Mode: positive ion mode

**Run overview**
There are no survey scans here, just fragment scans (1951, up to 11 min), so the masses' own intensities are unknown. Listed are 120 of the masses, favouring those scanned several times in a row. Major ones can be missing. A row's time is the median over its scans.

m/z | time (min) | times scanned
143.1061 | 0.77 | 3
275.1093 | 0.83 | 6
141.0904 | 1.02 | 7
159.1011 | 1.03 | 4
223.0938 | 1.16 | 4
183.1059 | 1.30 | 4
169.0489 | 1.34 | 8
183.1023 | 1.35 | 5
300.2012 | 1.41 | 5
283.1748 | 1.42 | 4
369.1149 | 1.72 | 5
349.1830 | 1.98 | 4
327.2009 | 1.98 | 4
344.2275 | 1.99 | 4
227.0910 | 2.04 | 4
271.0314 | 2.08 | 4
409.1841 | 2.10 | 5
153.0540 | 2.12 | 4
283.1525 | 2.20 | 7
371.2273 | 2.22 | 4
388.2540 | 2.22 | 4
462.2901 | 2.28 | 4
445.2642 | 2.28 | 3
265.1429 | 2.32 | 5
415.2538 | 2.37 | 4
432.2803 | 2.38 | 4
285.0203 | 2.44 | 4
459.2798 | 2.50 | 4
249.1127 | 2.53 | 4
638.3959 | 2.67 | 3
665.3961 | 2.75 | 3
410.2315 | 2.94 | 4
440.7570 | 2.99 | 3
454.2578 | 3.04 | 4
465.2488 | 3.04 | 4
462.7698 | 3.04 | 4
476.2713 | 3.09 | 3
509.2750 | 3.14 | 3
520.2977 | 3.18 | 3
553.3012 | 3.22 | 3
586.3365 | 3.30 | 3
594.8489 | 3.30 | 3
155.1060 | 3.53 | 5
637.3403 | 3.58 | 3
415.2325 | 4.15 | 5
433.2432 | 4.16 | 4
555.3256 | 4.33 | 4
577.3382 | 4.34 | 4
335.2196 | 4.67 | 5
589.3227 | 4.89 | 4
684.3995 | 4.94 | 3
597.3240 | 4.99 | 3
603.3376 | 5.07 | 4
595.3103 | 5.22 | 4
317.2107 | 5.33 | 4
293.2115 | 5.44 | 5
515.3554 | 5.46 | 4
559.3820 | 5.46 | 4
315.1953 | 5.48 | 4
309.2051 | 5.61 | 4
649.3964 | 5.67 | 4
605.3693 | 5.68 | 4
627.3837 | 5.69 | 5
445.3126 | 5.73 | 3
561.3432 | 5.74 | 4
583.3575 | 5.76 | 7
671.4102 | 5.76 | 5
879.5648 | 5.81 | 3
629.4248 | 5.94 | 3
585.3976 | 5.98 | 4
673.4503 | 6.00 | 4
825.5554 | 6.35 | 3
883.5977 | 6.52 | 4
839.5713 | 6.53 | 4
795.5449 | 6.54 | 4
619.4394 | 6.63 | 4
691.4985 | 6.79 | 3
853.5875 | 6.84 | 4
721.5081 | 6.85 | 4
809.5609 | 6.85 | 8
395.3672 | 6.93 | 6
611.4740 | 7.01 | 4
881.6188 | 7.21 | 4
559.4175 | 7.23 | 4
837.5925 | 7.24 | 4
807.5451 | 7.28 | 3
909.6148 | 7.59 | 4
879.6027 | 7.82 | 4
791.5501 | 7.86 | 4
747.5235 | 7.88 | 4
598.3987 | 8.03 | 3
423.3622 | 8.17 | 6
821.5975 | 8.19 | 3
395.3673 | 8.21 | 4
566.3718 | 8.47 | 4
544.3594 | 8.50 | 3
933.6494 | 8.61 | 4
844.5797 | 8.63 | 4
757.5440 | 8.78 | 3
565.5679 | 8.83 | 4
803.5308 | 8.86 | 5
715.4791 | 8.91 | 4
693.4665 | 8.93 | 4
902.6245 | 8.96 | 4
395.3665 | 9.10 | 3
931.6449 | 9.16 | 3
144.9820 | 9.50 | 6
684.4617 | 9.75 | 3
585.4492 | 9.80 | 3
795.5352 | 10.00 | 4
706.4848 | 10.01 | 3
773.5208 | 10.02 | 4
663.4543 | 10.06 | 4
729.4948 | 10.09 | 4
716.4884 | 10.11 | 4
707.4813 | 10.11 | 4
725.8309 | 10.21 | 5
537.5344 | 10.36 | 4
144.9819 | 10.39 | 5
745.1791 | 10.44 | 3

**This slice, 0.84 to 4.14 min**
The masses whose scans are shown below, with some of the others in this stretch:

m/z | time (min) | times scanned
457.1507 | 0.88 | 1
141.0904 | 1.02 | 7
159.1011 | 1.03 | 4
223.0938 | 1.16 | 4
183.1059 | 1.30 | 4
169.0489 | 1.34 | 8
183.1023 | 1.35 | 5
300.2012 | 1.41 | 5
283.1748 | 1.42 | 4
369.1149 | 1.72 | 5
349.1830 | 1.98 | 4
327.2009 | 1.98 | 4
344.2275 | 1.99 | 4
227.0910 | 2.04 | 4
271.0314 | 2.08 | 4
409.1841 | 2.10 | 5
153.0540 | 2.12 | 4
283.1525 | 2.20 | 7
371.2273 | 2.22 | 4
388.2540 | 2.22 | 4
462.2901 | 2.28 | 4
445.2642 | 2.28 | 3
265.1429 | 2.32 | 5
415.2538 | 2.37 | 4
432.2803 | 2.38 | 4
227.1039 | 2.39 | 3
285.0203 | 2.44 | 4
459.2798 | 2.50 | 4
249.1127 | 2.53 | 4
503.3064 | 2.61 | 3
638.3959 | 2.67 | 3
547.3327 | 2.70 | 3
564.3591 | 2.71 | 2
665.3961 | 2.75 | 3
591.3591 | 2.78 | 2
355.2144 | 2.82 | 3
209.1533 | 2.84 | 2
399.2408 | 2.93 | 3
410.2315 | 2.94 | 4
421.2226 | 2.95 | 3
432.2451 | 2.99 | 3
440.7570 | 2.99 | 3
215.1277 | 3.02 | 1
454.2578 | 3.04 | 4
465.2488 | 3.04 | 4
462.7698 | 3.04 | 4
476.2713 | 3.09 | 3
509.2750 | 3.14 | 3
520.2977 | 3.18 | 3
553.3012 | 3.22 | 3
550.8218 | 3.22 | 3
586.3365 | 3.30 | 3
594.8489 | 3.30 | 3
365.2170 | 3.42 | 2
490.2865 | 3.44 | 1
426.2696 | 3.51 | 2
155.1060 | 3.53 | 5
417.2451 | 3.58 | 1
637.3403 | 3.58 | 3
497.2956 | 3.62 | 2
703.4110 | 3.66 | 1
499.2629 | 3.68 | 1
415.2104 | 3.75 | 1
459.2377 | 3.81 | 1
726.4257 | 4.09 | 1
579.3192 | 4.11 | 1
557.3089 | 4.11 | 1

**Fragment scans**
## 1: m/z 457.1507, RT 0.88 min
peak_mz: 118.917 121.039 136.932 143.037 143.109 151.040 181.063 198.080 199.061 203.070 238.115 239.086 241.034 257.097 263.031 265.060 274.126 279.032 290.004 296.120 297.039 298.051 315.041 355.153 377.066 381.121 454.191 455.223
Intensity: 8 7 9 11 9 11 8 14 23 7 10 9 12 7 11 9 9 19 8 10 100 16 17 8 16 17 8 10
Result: Best ion formula, uncertain: C24H25O9+. This scan alone may not settle the call.

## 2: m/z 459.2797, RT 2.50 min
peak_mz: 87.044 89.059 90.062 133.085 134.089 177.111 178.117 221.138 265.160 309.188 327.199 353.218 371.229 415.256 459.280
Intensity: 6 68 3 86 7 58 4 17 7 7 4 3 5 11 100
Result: Putatively decaethylene glycol (C20H42O11, [M+H]+): OCCOCCOCCOCCOCCOCCOCCOCCOCCOCCO No standard was run, so an isomer is possible.
Annotated peaks:
- 87.044 = C4H7O2+
- 89.059 = C4H9O2+ (piece *CCOCCO)
- 133.085 = C6H13O3+ (piece *CCOCCOCCO)
- 177.111 = C8H17O4+ (piece *CCOCCOCCOCCO)
- 221.138 = C10H21O5+ (piece *CCOCCOCCOCCOCCO)
- 309.188 = C14H29O7+ (piece *CCOCCOCCOCCOCCOCCOCCO)
- 327.199 = C14H31O8+ (piece *OCCOCCOCCOCCOCCOCCOCCO)
- 459.280 = C20H43O11+ (precursor)

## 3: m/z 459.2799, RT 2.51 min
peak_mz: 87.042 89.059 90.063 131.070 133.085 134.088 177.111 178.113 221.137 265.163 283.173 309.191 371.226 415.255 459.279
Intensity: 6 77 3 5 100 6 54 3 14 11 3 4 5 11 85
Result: decaethylene glycol, C20H42O11, [M+H]+, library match (level 2). SMILES C(COCCO)OCCOCCOCCOCCOCCOCCOCCOCCO.
Annotated peaks:
- 89.059 = C4H9O2+ (piece *CCOCCO)
- 131.070 = C6H11O3+
- 133.085 = C6H13O3+ (piece *CCOCCOCCO)
- 177.111 = C8H17O4+ (piece *CCOCCOCCOCCO)
- 221.137 = C10H21O5+ (piece *CCOCCOCCOCCOCCO)
- 265.163 = C12H25O6+ (piece *CCOCCOCCOCCOCCOCCO)
- 283.173 = C12H27O7+ (piece *OCCOCCOCCOCCOCCOCCO)
- 371.226 = C16H35O9+ (piece *OCCOCCOCCOCCOCCOCCOCCOCCO)
- 459.279 = C20H43O11+ (precursor)

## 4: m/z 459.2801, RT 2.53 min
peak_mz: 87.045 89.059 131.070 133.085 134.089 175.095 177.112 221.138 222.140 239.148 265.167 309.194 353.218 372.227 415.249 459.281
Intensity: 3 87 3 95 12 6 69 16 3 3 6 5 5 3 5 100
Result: C20H42O11, seen as [M+H]+. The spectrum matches decaethylene glycol, OCCOCCOCCOCCOCCOCCOCCOCCOCCOCCO (MSI level 2). No standard was run, so an isomer is possible.
Annotated peaks:
- 87.045 = C4H7O2+
- 89.059 = C4H9O2+ (piece *CCOCCO)
- 131.070 = C6H11O3+
- 133.085 = C6H13O3+ (piece *CCOCCOCCO)
- 175.095 = C8H15O4+
- 177.112 = C8H17O4+ (piece *CCOCCOCCOCCO)
- 221.138 = C10H21O5+ (piece *CCOCCOCCOCCOCCO)
- 239.148 = C10H23O6+ (piece *OCCOCCOCCOCCOCCO)
- 459.281 = C20H43O11+ (precursor)

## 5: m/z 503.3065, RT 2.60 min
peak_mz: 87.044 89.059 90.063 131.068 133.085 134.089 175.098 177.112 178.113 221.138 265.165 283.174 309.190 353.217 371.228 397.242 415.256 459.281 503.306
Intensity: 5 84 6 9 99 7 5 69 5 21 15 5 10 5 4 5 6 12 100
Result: undecaethylene glycol, OCCOCCOCCOCCOCCOCCOCCOCCOCCOCCOCCO; C22H46O12, [M+H]+. No standard was run.
Annotated peaks:
- 87.044 = C4H7O2+
- 89.059 = C4H9O2+ (piece *CCOCCO)
- 133.085 = C6H13O3+ (piece *CCOCCOCCO)
- 221.138 = C10H21O5+ (piece *CCOCCOCCOCCOCCO)
- 283.174 = C12H27O7+ (piece *OCCOCCOCCOCCOCCOCCO)
- 309.190 = C14H29O7+ (piece *CCOCCOCCOCCOCCOCCOCCO)
- 353.217 = C16H33O8+ (piece *CCOCCOCCOCCOCCOCCOCCOCCO)
- 397.242 = C18H37O9+ (piece *CCOCCOCCOCCOCCOCCOCCOCCOCCO)
- 503.306 = C22H47O12+ (precursor)
Ranked candidates for C22H46O12 [M+H]+:
- 95% undecaethylene glycol, OCCOCCOCCOCCOCCOCCOCCOCCOCCOCCOCCO
- 5% other

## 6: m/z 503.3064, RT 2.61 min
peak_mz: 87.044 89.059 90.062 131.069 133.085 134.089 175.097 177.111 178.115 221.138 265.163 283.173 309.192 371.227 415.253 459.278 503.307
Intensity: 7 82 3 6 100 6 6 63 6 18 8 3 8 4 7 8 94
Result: [M+H]+ of undecaethylene glycol (C22H46O12); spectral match. OCCOCCOCCOCCOCCOCCOCCOCCOCCOCCOCCO.
Annotated peaks:
- 87.044 = C4H7O2+
- 89.059 = C4H9O2+ (piece *CCOCCO)
- 131.069 = C6H11O3+
- 133.085 = C6H13O3+ (piece *CCOCCOCCO)
- 177.111 = C8H17O4+ (piece *CCOCCOCCOCCO)
- 265.163 = C12H25O6+ (piece *CCOCCOCCOCCOCCOCCO)
- 283.173 = C12H27O7+ (piece *OCCOCCOCCOCCOCCOCCO)
- 503.307 = C22H47O12+ (precursor)

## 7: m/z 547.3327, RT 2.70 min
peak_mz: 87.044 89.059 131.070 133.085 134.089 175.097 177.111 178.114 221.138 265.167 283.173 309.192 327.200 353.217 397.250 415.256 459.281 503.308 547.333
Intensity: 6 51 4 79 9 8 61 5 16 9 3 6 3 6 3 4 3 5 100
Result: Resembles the [M+H]+ spectrum of undecaethylene glycol (OCCOCCOCCOCCOCCOCCOCCOCCOCCOCCOCCO, m/z 503.3062); the precursor differs by +C2H4O. Formula C24H50O13, [M+H]+. The scaffold is a hypothesis.
Annotated peaks:
- 87.044 = C4H7O2+
- 89.059 = C4H9O2+
- 131.070 = C6H11O3+
- 133.085 = C6H13O3+
- 177.111 = C8H17O4+
- 221.138 = C10H21O5+
- 283.173 = C12H27O7+
- 327.200 = C14H31O8+
- 547.333 = C24H51O13+ (precursor)

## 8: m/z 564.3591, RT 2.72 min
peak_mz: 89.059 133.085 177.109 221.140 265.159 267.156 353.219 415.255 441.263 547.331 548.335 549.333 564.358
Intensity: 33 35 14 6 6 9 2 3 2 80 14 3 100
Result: Comes out with scan 7, and together they fit one molecule, C24H50O13, as [M+H]+ there and [M+NH4]+ here. dodecaethylene glycol, OCCOCCOCCOCCOCCOCCOCCOCCOCCOCCOCCOCCO; C24H50O13, [M+NH4]+. No standard was run. Likely class: Organooxygen compounds.
Annotated peaks:
- 89.059 = C4H9O2+ (piece *CCOCCO)
- 133.085 = C6H13O3+ (piece *CCOCCOCCO)
- 547.331 = C24H51O13+ loss of NH3
- 564.358 = C24H54NO13+ (precursor)
Ranked candidates for C24H50O13 [M+NH4]+:
- 94% dodecaethylene glycol, OCCOCCOCCOCCOCCOCCOCCOCCOCCOCCOCCOCCO
- 6% other

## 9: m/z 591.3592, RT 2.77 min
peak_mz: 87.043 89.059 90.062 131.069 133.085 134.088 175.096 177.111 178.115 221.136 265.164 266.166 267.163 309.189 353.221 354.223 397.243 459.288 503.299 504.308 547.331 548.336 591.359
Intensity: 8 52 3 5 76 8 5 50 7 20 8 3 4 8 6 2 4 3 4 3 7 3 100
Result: Level 3: C26H54O14 | [M+H]+ | HO-PEG13-OH or isomer | C(COCCOCCOCCOCCOCCOCCOCCOCCOCCOCCO)OCCOCCO.
Annotated peaks:
- 89.059 = C4H9O2+
- 131.069 = C6H11O3+
- 133.085 = C6H13O3+
- 175.096 = C8H15O4+
- 177.111 = C8H17O4+
- 265.164 = C12H25O6+
- 591.359 = C26H55O14+ (precursor)

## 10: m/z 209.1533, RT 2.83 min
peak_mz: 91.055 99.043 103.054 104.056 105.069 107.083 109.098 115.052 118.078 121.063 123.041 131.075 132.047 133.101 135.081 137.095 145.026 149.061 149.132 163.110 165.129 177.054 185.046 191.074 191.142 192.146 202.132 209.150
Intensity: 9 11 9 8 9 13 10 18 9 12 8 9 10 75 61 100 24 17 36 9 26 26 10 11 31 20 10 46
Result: Composition C13H21O2+; not identified further.
Annotated peaks:
- 99.043 = C5H7O2+ loss of C8H14
- 103.054 = C8H7+
- 105.069 = C8H9+ loss of C5H12O2
- 121.063 = C8H9O+ loss of C5H12O
- 133.101 = C10H13+ loss of C3H8O2
- 137.095 = C9H13O+ loss of C4H8O
- 149.132 = C11H17+ loss of C2H4O2
- 191.142 = C13H19O+ loss of H2O
Ranked candidates for C13H20O2 [M+H]+:
- 15% CC1=CC(=O)CC(C)(C)C1C=CC(C)O
- 14% CC(=O)C=CC12OC1(C)CCCC2(C)C
- 4% 2,4,4-Trimethyl-3-(3-oxobutyl)cyclohex-2-enone, CC(=O)CCC1=C(C)C(=O)CCC1(C)C
- 67% other

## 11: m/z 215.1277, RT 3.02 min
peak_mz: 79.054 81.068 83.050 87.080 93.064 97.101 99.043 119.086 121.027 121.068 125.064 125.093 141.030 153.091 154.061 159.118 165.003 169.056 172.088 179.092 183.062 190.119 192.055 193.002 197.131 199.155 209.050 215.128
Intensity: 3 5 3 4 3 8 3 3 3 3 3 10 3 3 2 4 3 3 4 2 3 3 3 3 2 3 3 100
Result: Best ion formula, uncertain: C11H19O4+.

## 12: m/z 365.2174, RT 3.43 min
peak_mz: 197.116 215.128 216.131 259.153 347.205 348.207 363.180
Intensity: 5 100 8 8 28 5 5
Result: C17H33O8+; most likely C17H32O8 as [M+H]+. No structure assigned.
Annotated peaks:
- 197.116 = C11H17O3+
- 215.128 = C11H19O4+ loss of C6H14O4
- 259.153 = C13H23O5+ loss of C4H10O3
- 347.205 = C17H31O7+ loss of H2O
Ranked candidates for C17H32O8 [M+H]+:
- 20% O=C(O)CCCCCCCC(=O)OCCOCCOCCOCCO (in silico)
- 3% bis[2-(2-hydroxyethoxy)ethyl] nonanedioate, O=C(CCCCCCCC(=O)OCCOCCO)OCCOCCO
- 77% other

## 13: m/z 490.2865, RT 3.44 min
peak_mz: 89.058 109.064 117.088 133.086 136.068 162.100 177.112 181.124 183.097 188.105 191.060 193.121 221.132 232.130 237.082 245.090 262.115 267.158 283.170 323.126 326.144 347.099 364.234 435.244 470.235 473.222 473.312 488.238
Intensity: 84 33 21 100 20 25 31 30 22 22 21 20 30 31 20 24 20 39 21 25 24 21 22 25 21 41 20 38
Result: Best ion formula, uncertain: C20H44NO12+. The call may need more than this one scan.

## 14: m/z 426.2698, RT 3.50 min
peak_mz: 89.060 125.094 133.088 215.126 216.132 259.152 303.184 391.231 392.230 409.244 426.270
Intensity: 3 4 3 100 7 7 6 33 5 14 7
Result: C19H40NO9+; most likely C19H36O9 as [M+NH4]+. No structure assigned.
Annotated peaks:
- 215.126 = C11H19O4+
- 391.231 = C19H35O8+ loss of H2O + NH3
- 426.270 = C19H40NO9+ (precursor)
Ranked candidates for C19H36O9 [M+NH4]+:
- 19% O=C(O)CCCCCCCC(=O)OCCOCCOCCOCCOCCO (in silico)
- 81% other

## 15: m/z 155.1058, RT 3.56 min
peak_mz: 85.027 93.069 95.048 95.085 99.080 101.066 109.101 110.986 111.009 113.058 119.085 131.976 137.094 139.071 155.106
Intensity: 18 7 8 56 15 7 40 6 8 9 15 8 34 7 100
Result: C9H15O2+; most likely C9H14O2 as [M+H]+. No structure assigned.
Annotated peaks:
- 93.069 = C7H9+ loss of C2H6O2
- 95.048 = C6H7O+ loss of C3H8O
- 95.085 = C7H11+ loss of C2H4O2
- 99.080 = C6H11O+ loss of C3H4O
- 109.101 = C8H13+ loss of CH2O2
- 113.058 = C6H9O2+ loss of C3H6
- 119.085 = C9H11+ loss of 2 H2O
- 155.106 = C9H15O2+ (precursor)
Ranked candidates for C9H14O2 [M+H]+:
- 33% Octahydrocoumarin, trans-(-)-, O=C1CCC2CCCCC2O1
- 18% 5-pent-1-enyloxolan-2-one, CCCC=CC1CCC(=O)O1
- 5% 5-(3-methylbut-1-enyl)oxolan-2-one, CC(C)C=CC1CCC(=O)O1
- 3% 5-(2,2-dimethylcyclopropyl)oxolan-2-one, CC1(C)CC1C1CCC(=O)O1
- 41% other

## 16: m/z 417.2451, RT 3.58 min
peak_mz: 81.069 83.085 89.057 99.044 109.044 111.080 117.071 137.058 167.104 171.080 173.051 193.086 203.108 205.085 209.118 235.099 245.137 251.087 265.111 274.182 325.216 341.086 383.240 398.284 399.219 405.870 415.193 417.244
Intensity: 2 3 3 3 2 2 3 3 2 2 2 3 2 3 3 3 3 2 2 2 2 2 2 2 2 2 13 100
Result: Fragments with one fitting formula: 111.080 C7H11O+, 99.044 C5H7O2+, 83.085 C6H11+, 81.069 C6H9+. Formula: undetermined. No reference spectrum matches.

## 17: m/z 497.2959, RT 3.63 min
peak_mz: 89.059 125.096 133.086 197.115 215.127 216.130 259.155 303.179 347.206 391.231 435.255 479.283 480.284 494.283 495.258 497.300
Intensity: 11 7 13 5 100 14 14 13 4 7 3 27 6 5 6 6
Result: C23H45O11+; most likely C23H44O11 as [M+H]+. No structure assigned.
Annotated peaks:
- 89.059 = C4H9O2+
- 125.096 = C8H13O+
- 133.086 = C6H13O3+
- 215.127 = C11H19O4+
- 303.179 = C15H27O6+ loss of C8H18O5
- 347.206 = C17H31O7+ loss of C6H14O4
- 391.231 = C19H35O8+ loss of C4H10O3
- 479.283 = C23H43O10+ loss of H2O
Ranked candidates for C23H44O11 [M+H]+:
- 17% O=C(O)CCCCCCCC(=O)OCCOCCOCCOCCOCCOCCOCCO (in silico)
- 83% other

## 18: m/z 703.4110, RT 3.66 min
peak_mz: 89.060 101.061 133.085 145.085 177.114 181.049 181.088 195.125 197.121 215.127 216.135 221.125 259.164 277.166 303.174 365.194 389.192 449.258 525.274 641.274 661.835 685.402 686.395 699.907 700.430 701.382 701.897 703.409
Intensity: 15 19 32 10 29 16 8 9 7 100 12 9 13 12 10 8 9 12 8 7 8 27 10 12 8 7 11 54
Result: Fragments with one fitting formula: 133.085 C6H13O3+, 89.060 C4H9O2+. Commonly read as 133.085 (polyethylene glycol unit), though other structures fit. Formula: undetermined. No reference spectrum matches.

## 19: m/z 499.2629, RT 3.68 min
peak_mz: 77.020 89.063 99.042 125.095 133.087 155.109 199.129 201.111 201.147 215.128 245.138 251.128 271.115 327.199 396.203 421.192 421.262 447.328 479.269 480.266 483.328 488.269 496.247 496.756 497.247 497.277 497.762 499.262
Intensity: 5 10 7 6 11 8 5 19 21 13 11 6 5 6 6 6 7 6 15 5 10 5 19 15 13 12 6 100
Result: Fragments with one fitting formula: 125.095 C8H13O+. Formula: undetermined. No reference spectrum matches.

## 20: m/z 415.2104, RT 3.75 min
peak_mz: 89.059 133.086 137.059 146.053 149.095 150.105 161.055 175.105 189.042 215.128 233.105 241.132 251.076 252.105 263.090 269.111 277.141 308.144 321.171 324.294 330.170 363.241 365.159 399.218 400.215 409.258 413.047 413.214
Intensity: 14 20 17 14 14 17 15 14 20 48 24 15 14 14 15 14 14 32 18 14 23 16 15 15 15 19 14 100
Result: Fragments with one fitting formula: 133.086 C6H13O3+, 89.059 C4H9O2+. Commonly read as 133.086 (polyethylene glycol unit), though other structures fit. Formula: undetermined. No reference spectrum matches.

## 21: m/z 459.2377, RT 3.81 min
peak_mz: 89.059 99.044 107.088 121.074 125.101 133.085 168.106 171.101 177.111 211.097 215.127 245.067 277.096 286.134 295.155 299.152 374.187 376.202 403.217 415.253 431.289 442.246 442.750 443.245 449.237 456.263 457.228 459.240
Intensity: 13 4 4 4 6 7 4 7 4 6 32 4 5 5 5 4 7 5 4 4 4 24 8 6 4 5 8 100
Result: Fragments with one fitting formula: 171.101 C9H15O3+, 89.059 C4H9O2+. Commonly read as 89.059 (polyethylene glycol unit), though other structures fit. Formula: undetermined. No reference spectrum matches.

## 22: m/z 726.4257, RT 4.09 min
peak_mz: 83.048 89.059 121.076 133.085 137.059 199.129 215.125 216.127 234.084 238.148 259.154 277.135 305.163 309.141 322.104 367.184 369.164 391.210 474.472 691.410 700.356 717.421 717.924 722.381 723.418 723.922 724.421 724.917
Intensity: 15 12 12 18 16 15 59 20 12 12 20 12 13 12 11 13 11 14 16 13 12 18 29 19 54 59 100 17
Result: Fragments with one fitting formula: 137.059 C8H9O2+, 133.085 C6H13O3+, 89.059 C4H9O2+. Commonly read as 133.085 (polyethylene glycol unit), though other structures fit. Formula: undetermined. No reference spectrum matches.

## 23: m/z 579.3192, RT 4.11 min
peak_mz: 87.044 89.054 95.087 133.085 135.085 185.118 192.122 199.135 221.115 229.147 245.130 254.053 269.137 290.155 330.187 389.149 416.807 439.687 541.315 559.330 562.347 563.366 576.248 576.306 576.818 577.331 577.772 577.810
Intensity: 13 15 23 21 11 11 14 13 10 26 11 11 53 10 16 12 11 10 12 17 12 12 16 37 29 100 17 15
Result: Fragments with one fitting formula: 87.044 C4H7O2+. Formula: undetermined. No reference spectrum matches.

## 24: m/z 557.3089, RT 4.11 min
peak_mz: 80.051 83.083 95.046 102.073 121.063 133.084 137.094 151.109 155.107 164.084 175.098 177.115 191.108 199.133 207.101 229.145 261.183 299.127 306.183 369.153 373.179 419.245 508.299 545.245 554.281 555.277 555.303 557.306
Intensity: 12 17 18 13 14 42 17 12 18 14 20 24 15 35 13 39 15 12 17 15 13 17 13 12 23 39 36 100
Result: Best ion formula, uncertain: C30H46NaO8+. This ion alone may not settle the call.

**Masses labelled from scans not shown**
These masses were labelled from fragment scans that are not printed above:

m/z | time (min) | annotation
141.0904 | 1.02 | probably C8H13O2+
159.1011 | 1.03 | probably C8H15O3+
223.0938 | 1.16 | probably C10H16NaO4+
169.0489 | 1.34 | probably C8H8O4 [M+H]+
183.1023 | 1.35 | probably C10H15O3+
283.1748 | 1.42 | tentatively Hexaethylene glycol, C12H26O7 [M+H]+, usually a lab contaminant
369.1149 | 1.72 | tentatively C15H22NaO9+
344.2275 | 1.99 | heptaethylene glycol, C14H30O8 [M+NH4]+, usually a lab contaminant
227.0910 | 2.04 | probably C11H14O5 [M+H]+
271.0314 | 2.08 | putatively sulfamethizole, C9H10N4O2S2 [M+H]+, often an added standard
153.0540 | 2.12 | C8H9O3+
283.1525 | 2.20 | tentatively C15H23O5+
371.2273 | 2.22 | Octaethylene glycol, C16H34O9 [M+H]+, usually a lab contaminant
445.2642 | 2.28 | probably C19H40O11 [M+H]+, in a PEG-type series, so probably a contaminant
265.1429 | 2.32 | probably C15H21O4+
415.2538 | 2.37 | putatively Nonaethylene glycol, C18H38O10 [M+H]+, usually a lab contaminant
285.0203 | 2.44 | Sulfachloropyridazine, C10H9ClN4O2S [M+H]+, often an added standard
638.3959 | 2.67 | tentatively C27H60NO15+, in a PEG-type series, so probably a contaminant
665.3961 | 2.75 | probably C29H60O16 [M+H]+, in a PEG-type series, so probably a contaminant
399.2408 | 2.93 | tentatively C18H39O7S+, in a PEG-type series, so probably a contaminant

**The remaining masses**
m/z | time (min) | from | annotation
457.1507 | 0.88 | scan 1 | tentatively C24H25O9+
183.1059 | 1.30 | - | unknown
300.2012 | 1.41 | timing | probably [M+NH4]+ of the molecule that gives 283.1748 (tentatively Hexaethylene glycol), usually a lab contaminant
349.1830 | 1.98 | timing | probably [M+Na]+ of the molecule that gives 344.2275 (heptaethylene glycol), usually a lab contaminant
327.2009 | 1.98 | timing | probably [M+H]+ of the molecule that gives 344.2275 (heptaethylene glycol), usually a lab contaminant
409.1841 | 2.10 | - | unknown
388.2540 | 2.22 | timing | probably [M+NH4]+ of the molecule that gives 371.2273 (Octaethylene glycol), usually a lab contaminant
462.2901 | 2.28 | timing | probably [M+NH4]+ of the molecule that gives 445.2642 (C19H40O11), in a PEG-type series, so probably a contaminant
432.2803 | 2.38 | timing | probably [M+NH4]+ of the molecule that gives 415.2538 (putatively Nonaethylene glycol), usually a lab contaminant
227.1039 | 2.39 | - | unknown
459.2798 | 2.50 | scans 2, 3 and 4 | putatively decaethylene glycol, C20H42O11 [M+H]+, usually a lab contaminant
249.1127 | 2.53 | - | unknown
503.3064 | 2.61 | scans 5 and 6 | undecaethylene glycol, C22H46O12 [M+H]+, usually a lab contaminant
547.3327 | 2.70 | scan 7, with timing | probably [M+H]+ of the molecule that gives 564.3591 (dodecaethylene glycol), usually a lab contaminant
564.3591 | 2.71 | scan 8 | dodecaethylene glycol, C24H50O13 [M+NH4]+, usually a lab contaminant
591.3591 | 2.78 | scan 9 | tentatively HO-PEG13-OH or an isomer, C26H54O14 [M+H]+, usually a lab contaminant
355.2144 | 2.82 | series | likely a PEG-type polymer or detergent, in a series 44.026 Da apart in neutral mass
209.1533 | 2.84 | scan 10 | C13H21O2+
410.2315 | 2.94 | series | likely a PEG-type polymer or detergent, in a series 44.026 Da apart in neutral mass
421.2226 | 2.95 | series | likely a PEG-type polymer or detergent, in a series 44.026 Da apart in neutral mass
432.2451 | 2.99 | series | likely a PEG-type polymer or detergent, in a series 44.026 Da apart in neutral mass
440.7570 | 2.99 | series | likely a PEG-type polymer or detergent, in a series 44.026 Da apart in neutral mass
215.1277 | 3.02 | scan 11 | tentatively C11H19O4+
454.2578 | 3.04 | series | likely a PEG-type polymer or detergent, in a series 44.026 Da apart in neutral mass
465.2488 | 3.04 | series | likely a PEG-type polymer or detergent, in a series 44.026 Da apart in neutral mass
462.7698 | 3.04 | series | likely a PEG-type polymer or detergent, in a series 44.026 Da apart in neutral mass
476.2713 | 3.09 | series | likely a PEG-type polymer or detergent, in a series 44.026 Da apart in neutral mass
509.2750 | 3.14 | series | likely a PEG-type polymer or detergent, in a series 44.026 Da apart in neutral mass
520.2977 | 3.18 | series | likely a PEG-type polymer or detergent, in a series 44.026 Da apart in neutral mass
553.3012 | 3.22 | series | likely a PEG-type polymer or detergent, in a series 44.026 Da apart in neutral mass
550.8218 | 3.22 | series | likely a PEG-type polymer or detergent, in a series 44.026 Da apart in neutral mass
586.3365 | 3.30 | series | likely a PEG-type polymer or detergent, in a series 44.026 Da apart in neutral mass
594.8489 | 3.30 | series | likely a PEG-type polymer or detergent, in a series 44.026 Da apart in neutral mass
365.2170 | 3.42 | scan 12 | probably C17H32O8 [M+H]+, in a PEG-type series, so probably a contaminant
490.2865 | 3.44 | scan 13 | tentatively C20H44NO12+
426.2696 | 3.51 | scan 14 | probably C19H36O9 [M+NH4]+, in a PEG-type series, so probably a contaminant
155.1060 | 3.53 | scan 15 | probably C9H14O2 [M+H]+
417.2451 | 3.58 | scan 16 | unknown
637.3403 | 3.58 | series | likely a PEG-type polymer or detergent, in a series 44.026 Da apart in neutral mass
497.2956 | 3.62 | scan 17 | probably C23H44O11 [M+H]+, in a PEG-type series, so probably a contaminant
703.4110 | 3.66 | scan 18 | unknown
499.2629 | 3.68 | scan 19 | unknown
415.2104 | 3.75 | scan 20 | unknown
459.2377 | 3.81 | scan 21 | unknown
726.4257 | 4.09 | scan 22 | unknown
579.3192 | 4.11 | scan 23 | unknown
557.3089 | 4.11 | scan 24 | tentatively C30H46NaO8+

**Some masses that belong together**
- At 1.42 min, 2 masses probably come from one molecule, tentatively Hexaethylene glycol (C12H26O7), usually a lab contaminant: 283.1748 [M+H]+ and 300.2012 [M+NH4]+.
- At 1.99 min, 3 masses probably come from one molecule, heptaethylene glycol (C14H30O8), usually a lab contaminant: 344.2275 [M+NH4]+, 327.2009 [M+H]+ and 349.1830 [M+Na]+.
- At 2.22 min, 2 masses probably come from one molecule, Octaethylene glycol (C16H34O9), usually a lab contaminant: 371.2273 [M+H]+ and 388.2540 [M+NH4]+.
- At 2.28 min, 2 masses probably come from one molecule, C19H40O11, in a PEG-type series, so probably a contaminant: 445.2642 [M+H]+ and 462.2901 [M+NH4]+.
- At 2.37 min, 2 masses probably come from one molecule, putatively Nonaethylene glycol (C18H38O10), usually a lab contaminant: 415.2538 [M+H]+ and 432.2803 [M+NH4]+.
- At 2.71 min, 2 masses probably come from one molecule, dodecaethylene glycol (C24H50O13), usually a lab contaminant: 564.3591 [M+NH4]+ and 547.3327 [M+H]+.